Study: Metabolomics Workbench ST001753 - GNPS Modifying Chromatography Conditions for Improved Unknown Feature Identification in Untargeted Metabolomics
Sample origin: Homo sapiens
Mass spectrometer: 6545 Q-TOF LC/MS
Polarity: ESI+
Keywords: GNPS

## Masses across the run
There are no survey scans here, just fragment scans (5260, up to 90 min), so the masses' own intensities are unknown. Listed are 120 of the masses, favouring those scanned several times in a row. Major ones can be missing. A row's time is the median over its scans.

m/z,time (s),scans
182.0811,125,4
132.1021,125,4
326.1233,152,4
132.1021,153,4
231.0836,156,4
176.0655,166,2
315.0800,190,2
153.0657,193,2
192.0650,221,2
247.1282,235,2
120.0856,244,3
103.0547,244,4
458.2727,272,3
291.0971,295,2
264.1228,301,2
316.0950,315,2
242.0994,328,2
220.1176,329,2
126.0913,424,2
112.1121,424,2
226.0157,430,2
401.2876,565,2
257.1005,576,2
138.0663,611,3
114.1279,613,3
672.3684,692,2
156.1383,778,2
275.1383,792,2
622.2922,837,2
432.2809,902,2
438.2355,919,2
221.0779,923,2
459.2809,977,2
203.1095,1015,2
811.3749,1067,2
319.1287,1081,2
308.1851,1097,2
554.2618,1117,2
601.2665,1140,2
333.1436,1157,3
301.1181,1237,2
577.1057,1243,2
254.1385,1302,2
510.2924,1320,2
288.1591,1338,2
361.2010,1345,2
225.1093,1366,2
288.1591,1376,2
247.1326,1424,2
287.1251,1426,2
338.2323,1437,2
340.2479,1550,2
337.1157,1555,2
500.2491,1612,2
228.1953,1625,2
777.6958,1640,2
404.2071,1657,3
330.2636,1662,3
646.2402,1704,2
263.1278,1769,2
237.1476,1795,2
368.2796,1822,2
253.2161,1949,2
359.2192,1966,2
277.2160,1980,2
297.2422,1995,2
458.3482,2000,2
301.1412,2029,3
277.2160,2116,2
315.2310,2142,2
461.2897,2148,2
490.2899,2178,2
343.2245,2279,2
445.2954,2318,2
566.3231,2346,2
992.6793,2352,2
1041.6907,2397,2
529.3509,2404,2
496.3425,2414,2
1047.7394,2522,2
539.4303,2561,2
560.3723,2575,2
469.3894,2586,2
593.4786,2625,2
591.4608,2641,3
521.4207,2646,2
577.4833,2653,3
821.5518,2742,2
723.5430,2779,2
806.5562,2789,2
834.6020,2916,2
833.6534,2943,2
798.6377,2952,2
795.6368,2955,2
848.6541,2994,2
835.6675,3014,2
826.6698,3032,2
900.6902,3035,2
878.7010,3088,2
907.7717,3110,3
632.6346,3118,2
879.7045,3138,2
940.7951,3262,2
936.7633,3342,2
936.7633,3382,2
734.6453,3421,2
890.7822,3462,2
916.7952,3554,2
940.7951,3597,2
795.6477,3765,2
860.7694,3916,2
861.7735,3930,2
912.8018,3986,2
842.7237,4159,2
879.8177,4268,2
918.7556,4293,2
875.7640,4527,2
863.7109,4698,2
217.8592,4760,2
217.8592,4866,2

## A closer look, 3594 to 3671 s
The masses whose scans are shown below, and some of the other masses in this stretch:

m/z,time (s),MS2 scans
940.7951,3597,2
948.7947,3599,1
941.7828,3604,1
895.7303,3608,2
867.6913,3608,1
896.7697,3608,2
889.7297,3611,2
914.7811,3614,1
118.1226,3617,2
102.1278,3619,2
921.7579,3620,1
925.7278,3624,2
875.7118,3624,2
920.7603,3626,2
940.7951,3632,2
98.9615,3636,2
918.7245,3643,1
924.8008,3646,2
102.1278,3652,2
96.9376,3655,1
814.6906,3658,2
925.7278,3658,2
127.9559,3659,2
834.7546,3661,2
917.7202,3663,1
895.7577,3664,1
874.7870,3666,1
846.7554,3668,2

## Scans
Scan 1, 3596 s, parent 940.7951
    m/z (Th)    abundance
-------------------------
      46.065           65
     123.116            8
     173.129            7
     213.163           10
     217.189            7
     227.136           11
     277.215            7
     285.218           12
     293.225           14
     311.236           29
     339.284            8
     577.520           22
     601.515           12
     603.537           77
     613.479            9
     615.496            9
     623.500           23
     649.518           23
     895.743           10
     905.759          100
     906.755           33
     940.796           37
Best ion formula, uncertain: C59H106NO7+. Estimated probability 0.59.

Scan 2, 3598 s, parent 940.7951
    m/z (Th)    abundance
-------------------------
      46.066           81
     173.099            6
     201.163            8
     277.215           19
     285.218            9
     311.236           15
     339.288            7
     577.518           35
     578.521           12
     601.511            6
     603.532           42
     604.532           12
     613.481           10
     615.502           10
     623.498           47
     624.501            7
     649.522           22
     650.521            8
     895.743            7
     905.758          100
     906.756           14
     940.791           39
Best ion formula, uncertain: C59H106NO7+. Estimated probability 0.59.

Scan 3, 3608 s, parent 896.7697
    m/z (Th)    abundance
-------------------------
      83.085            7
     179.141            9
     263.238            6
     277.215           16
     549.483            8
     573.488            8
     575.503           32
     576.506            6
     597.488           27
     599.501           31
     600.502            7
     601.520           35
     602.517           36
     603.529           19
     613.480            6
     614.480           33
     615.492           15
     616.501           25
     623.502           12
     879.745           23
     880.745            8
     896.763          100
Lipid: TG 54:6 (C57H98O6, [M+NH4]+).

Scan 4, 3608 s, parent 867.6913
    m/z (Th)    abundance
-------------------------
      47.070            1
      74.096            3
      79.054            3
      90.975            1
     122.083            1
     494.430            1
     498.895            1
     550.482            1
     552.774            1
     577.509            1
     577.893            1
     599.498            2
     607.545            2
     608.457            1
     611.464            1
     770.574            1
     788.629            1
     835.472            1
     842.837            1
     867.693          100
Small ions: 79.054 C6H7+, 74.096 C4H12N+.

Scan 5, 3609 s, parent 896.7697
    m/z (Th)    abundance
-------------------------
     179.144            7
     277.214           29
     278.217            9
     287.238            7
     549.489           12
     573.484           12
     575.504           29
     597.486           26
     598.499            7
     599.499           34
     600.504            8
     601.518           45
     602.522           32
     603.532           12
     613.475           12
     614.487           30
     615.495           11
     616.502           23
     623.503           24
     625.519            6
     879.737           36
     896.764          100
Ion formula C57H102NO6+; adduct and structure open. Estimated probability 0.98. Class: Glycerolipids.

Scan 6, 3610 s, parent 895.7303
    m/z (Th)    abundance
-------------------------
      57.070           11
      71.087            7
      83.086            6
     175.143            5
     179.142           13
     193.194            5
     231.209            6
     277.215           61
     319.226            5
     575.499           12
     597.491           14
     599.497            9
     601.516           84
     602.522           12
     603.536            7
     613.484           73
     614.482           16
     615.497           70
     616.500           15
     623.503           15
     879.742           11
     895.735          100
Small ions: 83.086 C6H11+, 57.070 C4H9+.

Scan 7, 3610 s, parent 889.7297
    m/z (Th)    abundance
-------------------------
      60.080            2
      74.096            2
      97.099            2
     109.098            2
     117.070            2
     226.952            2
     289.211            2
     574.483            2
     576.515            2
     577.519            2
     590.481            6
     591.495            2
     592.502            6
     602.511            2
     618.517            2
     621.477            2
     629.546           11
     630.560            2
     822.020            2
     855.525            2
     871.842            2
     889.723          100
Small ions: 117.070 C9H9+, 74.096 C4H12N+, 60.080 C3H10N+.

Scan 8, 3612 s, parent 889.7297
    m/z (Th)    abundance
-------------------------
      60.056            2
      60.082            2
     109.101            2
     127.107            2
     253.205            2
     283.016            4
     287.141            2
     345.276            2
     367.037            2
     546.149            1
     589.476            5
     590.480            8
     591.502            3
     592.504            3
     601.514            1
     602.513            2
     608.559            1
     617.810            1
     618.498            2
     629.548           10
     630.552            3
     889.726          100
Small ions: 109.101 C8H13+.

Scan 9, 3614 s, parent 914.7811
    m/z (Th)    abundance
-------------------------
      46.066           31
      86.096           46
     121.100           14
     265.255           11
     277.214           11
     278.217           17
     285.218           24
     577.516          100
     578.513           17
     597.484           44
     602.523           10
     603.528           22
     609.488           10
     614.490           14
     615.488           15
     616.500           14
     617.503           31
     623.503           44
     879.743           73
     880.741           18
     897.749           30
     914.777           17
Neutral losses: NH3 to 897.749, H2O + NH3 to 879.743. Small ions: 86.096 C5H12N+. Often a marker: 86.096 (leucine or isoleucine immonium); isomers are possible.

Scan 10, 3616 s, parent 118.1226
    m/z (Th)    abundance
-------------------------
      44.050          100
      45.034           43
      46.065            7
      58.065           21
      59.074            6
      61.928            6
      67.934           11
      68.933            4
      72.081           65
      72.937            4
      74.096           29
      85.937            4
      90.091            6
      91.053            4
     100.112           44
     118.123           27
C6H15NO, seen as [M+H]+. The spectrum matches N,N-Diethylethanolamine, CCN(CC)CCO (MSI level 2). Compound class: Organic nitrogen compounds / Organonitrogen compounds.

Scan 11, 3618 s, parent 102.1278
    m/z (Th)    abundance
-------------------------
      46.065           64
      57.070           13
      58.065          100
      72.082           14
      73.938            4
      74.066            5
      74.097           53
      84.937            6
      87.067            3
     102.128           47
[M+H]+ of C6H15N; a weak lead is Triethylamine, CCN(CC)CC or something close to it. Estimated probability 0.50. Class: Organonitrogen compounds.
Structure candidates for C6H15N [M+H]+, most likely first:
- 47% Triethylamine, CCN(CC)CC
- 53% not listed

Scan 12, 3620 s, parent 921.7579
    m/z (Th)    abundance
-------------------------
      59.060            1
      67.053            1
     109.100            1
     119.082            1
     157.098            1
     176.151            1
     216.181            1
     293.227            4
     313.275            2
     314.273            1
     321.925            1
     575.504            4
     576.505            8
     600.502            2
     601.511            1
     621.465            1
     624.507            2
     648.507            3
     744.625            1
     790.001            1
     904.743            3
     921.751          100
Small ions: 109.100 C8H13+, 59.060 C2H7N2+.

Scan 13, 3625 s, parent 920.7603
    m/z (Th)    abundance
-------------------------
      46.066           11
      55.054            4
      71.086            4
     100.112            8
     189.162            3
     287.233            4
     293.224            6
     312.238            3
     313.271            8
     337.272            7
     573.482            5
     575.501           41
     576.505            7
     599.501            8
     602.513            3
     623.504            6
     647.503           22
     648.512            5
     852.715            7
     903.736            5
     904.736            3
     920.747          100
Small ions: 100.112 C6H14N+, 71.086 C5H11+, 55.054 C4H7+.

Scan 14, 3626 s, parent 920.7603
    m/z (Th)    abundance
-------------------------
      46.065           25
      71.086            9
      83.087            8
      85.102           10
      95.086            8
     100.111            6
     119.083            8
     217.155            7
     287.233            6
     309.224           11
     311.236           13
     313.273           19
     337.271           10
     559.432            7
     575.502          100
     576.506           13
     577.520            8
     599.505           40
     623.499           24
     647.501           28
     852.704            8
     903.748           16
Small ions: 95.086 C7H11+, 85.102 C6H13+, 71.086 C5H11+, 46.065 C2H8N+.

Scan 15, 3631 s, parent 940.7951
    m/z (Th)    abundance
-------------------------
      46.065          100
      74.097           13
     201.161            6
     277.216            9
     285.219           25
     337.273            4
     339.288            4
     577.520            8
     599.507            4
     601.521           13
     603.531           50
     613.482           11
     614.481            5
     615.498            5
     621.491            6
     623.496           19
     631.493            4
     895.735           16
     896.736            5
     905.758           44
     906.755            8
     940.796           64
Best ion formula, uncertain: C59H106NO7+. Estimated probability 0.59.

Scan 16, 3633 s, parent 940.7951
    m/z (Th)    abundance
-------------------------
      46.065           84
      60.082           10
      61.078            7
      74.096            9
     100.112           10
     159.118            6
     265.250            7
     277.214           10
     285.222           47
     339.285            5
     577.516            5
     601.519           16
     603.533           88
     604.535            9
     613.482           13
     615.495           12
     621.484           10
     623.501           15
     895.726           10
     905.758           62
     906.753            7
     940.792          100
Best ion formula, uncertain: C59H106NO7+. Estimated probability 0.59.

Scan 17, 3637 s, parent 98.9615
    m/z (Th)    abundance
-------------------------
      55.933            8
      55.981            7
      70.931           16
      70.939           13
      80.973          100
Reads as inorganic or metal-containing ion. Estimated probability 0.65.

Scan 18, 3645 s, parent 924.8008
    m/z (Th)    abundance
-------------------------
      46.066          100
Best ion formula, uncertain: C59H106NO6+. Estimated probability 0.81. Class: Glycerolipids.

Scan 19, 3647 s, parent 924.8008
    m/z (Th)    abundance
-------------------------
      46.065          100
Ion formula C59H106NO6+; adduct and structure open. Estimated probability 0.94. Class: Glycerolipids.

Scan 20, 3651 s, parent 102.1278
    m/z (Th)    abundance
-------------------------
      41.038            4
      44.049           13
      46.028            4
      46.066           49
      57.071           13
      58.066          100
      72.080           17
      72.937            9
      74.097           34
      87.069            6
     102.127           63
[M+H]+ of C6H15N; a weak lead is Triethylamine, CCN(CC)CC or something close to it. Estimated probability 0.50.
Structure candidates for C6H15N [M+H]+, most likely first:
- 47% Triethylamine, CCN(CC)CC
- 53% not listed

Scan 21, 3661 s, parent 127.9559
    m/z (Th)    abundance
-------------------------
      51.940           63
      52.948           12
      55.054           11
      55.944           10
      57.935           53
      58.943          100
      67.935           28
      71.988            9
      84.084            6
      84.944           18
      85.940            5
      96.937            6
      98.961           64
Reads as inorganic or metal-containing ion. Estimated probability 0.80.

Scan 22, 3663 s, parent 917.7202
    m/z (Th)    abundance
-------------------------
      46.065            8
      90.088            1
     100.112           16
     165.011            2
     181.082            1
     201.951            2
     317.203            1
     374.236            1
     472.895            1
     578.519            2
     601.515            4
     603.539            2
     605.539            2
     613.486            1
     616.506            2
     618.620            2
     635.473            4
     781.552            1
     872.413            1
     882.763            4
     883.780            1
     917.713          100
Small ions: 100.112 C6H14N+, 46.065 C2H8N+.

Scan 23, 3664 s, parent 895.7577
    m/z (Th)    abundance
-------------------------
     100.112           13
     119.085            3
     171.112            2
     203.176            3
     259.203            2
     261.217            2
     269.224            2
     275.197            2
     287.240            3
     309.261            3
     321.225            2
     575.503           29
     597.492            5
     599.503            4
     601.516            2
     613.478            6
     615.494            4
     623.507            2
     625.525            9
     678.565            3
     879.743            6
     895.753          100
Small ions: 119.085 C9H11+, 100.112 C6H14N+.

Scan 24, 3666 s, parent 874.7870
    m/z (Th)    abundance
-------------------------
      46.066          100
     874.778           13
Best ion formula, uncertain: C55H104NO6+. Estimated probability 0.81. Class: Glycerolipids.

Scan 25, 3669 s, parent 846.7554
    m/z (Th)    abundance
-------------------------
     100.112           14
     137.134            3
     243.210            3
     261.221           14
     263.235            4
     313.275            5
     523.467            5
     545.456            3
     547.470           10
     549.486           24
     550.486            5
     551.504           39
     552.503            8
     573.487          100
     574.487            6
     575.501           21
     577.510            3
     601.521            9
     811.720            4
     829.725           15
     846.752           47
Ion formula C53H100NO6+; adduct and structure open. Estimated probability 0.99. Class: Glycerolipids.

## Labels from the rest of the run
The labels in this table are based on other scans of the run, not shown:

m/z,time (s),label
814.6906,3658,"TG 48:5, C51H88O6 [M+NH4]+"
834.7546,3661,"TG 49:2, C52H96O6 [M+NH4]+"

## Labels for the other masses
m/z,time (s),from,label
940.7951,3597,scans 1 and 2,tentatively C59H106NO7+
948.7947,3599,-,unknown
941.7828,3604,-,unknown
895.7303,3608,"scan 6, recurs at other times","unknown (perhaps background, or a peak's tail)"
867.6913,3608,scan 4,unknown
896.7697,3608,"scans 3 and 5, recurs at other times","TG 54:6, C57H98O6 [M+NH4]+ (perhaps background, or a peak's tail)"
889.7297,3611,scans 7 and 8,unknown
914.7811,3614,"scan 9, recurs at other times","unknown (perhaps background, or a peak's tail)"
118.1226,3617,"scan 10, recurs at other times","putatively N,N-Diethylethanolamine, C6H15NO [M+H]+, usually a lab contaminant (perhaps background, or a peak's tail)"
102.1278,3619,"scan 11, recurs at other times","tentatively Triethylamine or an isomer, C6H15N [M+H]+, usually a lab contaminant (perhaps background, or a peak's tail)"
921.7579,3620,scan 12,unknown
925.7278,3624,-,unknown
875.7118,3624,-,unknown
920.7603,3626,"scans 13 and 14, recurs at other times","unknown (perhaps background, or a peak's tail)"
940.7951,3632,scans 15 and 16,tentatively C59H106NO7+
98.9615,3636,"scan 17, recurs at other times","probably an inorganic or metal-containing ion (perhaps background, or a peak's tail)"
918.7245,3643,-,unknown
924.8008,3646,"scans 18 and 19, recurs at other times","tentatively C59H106NO6+ (perhaps background, or a peak's tail)"
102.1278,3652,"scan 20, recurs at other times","tentatively Triethylamine or an isomer, C6H15N [M+H]+, usually a lab contaminant (perhaps background, or a peak's tail)"
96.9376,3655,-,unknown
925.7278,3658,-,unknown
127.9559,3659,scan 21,probably an inorganic or metal-containing ion
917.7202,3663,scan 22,unknown
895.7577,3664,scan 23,unknown
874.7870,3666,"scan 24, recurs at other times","tentatively C55H104NO6+ (perhaps background, or a peak's tail)"
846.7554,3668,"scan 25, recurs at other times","C53H100NO6+ (perhaps background, or a peak's tail)"